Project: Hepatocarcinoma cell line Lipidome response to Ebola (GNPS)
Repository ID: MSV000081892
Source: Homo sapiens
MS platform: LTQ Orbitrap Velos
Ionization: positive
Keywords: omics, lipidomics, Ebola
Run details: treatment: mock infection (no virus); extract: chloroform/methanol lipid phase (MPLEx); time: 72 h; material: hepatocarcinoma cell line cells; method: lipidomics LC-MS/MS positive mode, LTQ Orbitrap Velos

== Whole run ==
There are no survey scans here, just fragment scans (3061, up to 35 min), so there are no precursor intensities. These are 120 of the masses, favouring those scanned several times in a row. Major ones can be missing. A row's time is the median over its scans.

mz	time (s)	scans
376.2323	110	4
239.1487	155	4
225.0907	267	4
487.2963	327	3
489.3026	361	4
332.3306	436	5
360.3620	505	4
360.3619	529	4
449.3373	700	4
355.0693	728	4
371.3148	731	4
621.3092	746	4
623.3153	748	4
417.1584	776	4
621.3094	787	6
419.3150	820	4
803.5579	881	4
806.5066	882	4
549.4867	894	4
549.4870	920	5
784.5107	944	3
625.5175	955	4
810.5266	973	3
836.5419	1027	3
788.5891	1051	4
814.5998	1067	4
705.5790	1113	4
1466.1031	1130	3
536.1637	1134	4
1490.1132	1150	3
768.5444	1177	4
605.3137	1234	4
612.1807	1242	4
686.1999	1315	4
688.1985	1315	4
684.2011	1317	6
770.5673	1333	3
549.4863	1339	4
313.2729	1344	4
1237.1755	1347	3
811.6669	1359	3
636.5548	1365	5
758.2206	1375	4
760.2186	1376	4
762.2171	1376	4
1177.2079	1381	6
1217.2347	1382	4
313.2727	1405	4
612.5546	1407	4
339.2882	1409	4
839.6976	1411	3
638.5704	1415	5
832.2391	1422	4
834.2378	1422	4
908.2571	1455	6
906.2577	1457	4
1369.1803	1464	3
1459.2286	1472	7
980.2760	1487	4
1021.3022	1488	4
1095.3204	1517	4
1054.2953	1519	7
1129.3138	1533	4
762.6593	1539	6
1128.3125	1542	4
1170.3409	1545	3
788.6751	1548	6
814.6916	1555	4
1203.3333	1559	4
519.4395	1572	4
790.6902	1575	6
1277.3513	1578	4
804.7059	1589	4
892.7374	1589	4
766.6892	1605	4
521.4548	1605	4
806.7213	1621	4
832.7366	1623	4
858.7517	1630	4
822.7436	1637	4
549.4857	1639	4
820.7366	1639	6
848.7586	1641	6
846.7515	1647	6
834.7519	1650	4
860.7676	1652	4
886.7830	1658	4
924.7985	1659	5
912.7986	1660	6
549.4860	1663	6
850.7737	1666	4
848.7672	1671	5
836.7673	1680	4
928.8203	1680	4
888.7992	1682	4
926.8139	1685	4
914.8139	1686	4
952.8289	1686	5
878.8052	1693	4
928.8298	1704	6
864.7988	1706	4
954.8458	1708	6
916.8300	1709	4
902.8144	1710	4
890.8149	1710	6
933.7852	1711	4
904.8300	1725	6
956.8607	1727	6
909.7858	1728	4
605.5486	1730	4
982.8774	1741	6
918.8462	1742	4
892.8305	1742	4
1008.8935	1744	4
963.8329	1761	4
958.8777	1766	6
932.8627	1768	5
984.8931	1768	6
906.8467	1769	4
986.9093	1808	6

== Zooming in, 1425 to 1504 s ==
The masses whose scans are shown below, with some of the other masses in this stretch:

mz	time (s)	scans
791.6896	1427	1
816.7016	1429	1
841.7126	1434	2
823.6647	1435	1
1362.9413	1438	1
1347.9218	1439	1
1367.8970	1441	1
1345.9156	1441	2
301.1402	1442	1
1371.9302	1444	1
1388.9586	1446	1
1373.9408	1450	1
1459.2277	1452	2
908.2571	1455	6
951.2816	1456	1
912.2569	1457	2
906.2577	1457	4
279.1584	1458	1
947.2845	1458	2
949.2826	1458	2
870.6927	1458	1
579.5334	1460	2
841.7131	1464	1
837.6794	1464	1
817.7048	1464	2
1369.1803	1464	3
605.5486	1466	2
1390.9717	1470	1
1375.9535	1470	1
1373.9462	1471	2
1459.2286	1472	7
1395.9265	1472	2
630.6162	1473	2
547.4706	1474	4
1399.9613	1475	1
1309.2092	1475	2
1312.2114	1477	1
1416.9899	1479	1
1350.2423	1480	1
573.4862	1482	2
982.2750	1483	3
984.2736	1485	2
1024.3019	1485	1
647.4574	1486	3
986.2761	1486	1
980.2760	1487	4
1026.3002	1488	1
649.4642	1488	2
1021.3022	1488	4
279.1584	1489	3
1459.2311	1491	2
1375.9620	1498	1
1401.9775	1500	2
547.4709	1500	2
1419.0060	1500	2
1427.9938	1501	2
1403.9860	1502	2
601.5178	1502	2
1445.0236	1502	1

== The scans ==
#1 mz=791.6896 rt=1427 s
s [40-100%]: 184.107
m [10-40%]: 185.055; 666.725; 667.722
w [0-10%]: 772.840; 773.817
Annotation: Ion formula probably C45H94N2O6P+. The selected precursor is its M+2 isotope peak.

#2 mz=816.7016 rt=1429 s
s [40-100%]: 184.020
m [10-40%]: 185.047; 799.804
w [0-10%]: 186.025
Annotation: Ion formula probably C47H96N2O6P+. The selected precursor is its M+1 isotope peak.

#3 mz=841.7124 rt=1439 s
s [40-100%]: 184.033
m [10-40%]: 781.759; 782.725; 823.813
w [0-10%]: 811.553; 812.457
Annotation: Ion formula probably C49H98N2O6P+. A better scan would help confirm this. Some main peaks are unassigned, so the spectrum may be mixed.

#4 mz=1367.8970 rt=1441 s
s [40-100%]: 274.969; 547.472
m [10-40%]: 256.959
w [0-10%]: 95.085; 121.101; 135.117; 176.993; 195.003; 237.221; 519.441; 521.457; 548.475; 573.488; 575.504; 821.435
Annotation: Ion formula probably C73H134NaO17P2+.
Assigned peaks:
  121.101 = C9H13+
  135.117 = C10H15+
  176.993 = C3H7NaO5P+
  237.221 = C16H29O+
  256.959 = C3H8NaO8P2+
  274.969 = C3H10NaO9P2+
  519.441 = C33H59O4+

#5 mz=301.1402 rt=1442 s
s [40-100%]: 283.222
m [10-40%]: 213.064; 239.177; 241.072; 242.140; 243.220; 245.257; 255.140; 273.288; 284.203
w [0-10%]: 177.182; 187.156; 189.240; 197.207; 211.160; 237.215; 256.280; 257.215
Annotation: Ion formula probably C16H22NaO4+. A better scan would help confirm this. Some main peaks are unassigned, so the spectrum may be mixed.

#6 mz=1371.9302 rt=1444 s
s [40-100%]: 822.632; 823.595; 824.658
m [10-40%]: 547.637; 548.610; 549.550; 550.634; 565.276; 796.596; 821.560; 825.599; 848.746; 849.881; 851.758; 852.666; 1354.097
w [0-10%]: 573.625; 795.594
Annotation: Ion formula probably C75H137O17P2+. This ion alone may not settle the call. Some main peaks are unassigned, so the spectrum may be mixed.

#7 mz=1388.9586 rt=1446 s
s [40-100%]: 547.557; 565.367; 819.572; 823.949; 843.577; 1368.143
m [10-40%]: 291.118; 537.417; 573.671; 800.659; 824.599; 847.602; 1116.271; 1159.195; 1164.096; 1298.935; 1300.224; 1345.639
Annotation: Ion formula probably C75H140NO17P2+. This ion alone may not settle the call. Some main peaks are unassigned, so the spectrum may be mixed.

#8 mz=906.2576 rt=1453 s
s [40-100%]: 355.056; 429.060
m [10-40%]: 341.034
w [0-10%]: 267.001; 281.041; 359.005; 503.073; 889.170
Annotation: Reads as siloxane background ion. A better scan would help confirm this.

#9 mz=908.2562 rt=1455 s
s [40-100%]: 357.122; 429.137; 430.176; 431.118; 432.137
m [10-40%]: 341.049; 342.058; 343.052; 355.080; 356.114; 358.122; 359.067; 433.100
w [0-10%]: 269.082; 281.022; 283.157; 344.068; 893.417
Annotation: Reads as siloxane background ion. A better scan would help confirm this.

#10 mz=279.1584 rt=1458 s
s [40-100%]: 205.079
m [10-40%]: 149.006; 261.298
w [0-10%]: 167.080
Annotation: Ion formula C16H23O4+; adduct and structure open. A better scan would help confirm this. Some main peaks are unassigned, so the spectrum may be mixed.

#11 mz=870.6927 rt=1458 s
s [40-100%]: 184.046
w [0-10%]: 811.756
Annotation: Ion formula probably C50H97NO8P+. A better scan would help confirm this.

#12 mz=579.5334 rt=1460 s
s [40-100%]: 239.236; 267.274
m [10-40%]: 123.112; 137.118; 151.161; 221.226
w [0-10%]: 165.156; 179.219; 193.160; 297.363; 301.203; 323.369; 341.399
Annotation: Ion formula C37H71O4+; adduct and structure open. A better scan would help confirm this.

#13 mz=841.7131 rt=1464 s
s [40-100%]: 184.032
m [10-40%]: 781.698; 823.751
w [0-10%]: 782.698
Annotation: Ion formula probably C49H98N2O6P+.

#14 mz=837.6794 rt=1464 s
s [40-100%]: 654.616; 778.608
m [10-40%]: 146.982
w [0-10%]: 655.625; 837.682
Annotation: Likely the lipid SM 42:1;O2 (C47H95N2O6P, [M+Na]+).
Assigned peaks:
  146.982 = C2H5NaO4P+
  778.608 = C44H86NNaO6P+ loss of C3H9N
  837.682 = C47H95N2NaO6P+ precursor

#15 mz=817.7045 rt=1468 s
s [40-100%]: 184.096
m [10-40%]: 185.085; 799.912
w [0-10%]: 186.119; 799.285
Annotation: Ion formula probably C47H96N2O6P+. The selected precursor is its M+2 isotope peak.

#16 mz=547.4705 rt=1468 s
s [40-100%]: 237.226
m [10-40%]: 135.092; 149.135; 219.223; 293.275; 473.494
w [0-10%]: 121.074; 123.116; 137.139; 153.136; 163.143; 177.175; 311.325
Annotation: Ion formula probably C35H63O4+. Some main peaks are unassigned, so the spectrum may be mixed.

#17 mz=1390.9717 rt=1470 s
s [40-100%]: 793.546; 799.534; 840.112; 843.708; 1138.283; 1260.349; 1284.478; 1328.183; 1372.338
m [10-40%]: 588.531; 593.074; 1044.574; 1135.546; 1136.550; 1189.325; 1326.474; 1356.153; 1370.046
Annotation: Ion formula probably C75H142NO17P2+. This ion alone may not settle the call. Some main peaks are unassigned, so the spectrum may be mixed.

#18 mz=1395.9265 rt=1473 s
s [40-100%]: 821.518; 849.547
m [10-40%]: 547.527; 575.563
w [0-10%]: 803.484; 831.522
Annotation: Ion formula probably C75H138NaO17P2+. A better scan would help confirm this. Some main peaks are unassigned, so the spectrum may be mixed.

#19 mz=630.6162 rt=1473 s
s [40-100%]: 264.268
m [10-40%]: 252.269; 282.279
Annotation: A weak lead: Cer 42:2;O2, C42H81NO3, [M+H-H2O]+.
Assigned peaks:
  252.269 = C17H34N+
  264.268 = C18H34N+
  282.279 = C18H36NO+

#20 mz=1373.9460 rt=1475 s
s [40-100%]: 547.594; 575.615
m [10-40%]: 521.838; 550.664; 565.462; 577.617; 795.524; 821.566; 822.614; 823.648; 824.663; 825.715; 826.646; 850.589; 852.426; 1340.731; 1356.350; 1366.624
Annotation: Ion formula probably C75H139O17P2+. This ion alone may not settle the call. Some main peaks are unassigned, so the spectrum may be mixed.

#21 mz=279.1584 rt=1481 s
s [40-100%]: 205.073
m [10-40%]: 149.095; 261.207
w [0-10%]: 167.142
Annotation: Ion formula C16H23O4+; adduct and structure open. A better scan would help confirm this. Some main peaks are unassigned, so the spectrum may be mixed.

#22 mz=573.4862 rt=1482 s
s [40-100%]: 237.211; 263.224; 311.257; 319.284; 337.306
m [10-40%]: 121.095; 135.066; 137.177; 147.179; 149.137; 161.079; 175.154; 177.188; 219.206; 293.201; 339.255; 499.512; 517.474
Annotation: Ion formula probably C37H65O4+.

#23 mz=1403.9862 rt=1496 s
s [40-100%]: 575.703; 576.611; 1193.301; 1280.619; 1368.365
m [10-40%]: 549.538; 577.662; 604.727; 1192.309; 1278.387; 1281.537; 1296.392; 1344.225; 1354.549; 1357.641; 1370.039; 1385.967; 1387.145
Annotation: Ion formula probably C77H145O17P2+. This ion alone may not settle the call.

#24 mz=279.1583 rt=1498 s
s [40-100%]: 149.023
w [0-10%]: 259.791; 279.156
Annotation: Likely formula C16H22O4 ([M+H]+, ion C16H23O4+).
Structure candidates for C16H22O4 [M+H]+, most likely first:
  0.27 Diisobutyl phthalate, CC(C)COC(=O)c1ccccc1C(=O)OCC(C)C
  0.07 Dibutyl phthalate, CCCCOC(=O)c1ccccc1C(=O)OCCCC
  0.06 Octyl hydrogen phthalate, CCCCCCCCOC(=O)c1ccccc1C(=O)O
  0.60 something else
Assigned peaks:
  149.023 = C8H5O3+
  279.156 = C16H23O4+ precursor

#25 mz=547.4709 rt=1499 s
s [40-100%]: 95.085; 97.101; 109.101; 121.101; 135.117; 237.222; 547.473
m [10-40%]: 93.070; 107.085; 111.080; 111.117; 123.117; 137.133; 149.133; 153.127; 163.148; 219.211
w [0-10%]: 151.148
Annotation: Likely formula C35H64O5 ([M+H-H2O]+, ion C35H63O4+).
Assigned peaks:
  93.070 = C7H9+
  95.085 = C7H11+
  97.101 = C7H13+
  107.085 = C8H11+
  109.101 = C8H13+
  111.080 = C7H11O+
  111.117 = C8H15+
  121.101 = C9H13+
  123.117 = C9H15+
  135.117 = C10H15+
  137.133 = C10H17+
  149.133 = C11H17+
  151.148 = C11H19+
  153.127 = C10H17O+
  163.148 = C12H19+
  219.211 = C16H27+
  237.222 = C16H29O+
  547.473 = C35H63O4+ precursor

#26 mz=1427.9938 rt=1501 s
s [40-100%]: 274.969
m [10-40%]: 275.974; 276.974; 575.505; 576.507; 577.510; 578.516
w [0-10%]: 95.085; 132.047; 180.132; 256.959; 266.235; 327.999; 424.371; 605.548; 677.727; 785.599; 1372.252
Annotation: Ion formula probably C79H145O17P2+. This spectrum alone may not be enough to confirm it.

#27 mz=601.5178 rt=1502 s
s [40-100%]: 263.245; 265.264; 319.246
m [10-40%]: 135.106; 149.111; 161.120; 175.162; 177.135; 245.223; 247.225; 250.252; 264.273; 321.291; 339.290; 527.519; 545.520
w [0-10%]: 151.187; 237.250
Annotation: Ion formula probably C39H69O4+. Some main peaks are unassigned, so the spectrum may be mixed.

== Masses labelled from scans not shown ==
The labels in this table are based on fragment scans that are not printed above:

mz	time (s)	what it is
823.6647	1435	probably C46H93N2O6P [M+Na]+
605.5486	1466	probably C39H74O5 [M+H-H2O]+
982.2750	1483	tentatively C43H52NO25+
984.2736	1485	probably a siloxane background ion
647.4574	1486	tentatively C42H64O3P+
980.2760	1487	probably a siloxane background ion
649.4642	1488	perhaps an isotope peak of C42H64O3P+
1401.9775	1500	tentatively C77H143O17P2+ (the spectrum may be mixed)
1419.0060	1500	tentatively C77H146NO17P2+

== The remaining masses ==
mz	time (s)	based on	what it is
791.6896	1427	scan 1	perhaps an isotope peak of C45H94N2O6P+
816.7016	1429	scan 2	perhaps an isotope peak of C47H96N2O6P+
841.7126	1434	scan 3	tentatively C49H98N2O6P+ (the spectrum may be mixed)
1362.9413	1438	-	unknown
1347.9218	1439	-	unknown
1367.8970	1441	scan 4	tentatively C73H134NaO17P2+
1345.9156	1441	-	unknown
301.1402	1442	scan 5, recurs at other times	tentatively C16H22NaO4+ (the spectrum may be mixed) (perhaps background, or a peak's tail)
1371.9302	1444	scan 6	tentatively C75H137O17P2+ (the spectrum may be mixed)
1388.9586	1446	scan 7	tentatively C75H140NO17P2+ (the spectrum may be mixed)
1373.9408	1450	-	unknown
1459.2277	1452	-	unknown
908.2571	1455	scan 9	probably a siloxane background ion
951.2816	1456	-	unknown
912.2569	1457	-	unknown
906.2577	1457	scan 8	probably a siloxane background ion
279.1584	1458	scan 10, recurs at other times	probably C16H23O4+ (the spectrum may be mixed) (perhaps background, or a peak's tail)
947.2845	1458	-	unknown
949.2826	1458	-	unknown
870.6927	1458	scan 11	tentatively C50H97NO8P+
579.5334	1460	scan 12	probably C37H71O4+
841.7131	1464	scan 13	tentatively C49H98N2O6P+
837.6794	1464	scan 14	likely SM 42:1;O2, C47H95N2O6P [M+Na]+
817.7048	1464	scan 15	perhaps an isotope peak of C47H96N2O6P+
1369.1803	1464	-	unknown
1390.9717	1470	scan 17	tentatively C75H142NO17P2+ (the spectrum may be mixed)
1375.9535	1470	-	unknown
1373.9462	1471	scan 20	tentatively C75H139O17P2+ (the spectrum may be mixed)
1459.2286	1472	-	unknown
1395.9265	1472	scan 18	tentatively C75H138NaO17P2+ (the spectrum may be mixed)
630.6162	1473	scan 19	tentatively Cer 42:2;O2, C42H81NO3 [M+H-H2O]+
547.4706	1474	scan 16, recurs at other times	tentatively C35H63O4+ (the spectrum may be mixed) (perhaps background, or a peak's tail)
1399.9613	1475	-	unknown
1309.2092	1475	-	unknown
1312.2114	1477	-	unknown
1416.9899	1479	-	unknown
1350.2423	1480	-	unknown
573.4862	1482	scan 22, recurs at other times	tentatively C37H65O4+ (perhaps background, or a peak's tail)
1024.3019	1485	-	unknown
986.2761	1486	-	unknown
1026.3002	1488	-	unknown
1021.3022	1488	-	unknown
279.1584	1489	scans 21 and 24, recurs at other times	probably C16H22O4 [M+H]+ (perhaps background, or a peak's tail)
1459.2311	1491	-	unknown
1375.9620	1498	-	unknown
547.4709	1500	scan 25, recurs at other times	probably C35H64O5 [M+H-H2O]+ (perhaps background, or a peak's tail)
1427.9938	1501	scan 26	tentatively C79H145O17P2+
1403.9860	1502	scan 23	tentatively C77H145O17P2+
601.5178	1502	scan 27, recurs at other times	tentatively C39H69O4+ (the spectrum may be mixed) (perhaps background, or a peak's tail)
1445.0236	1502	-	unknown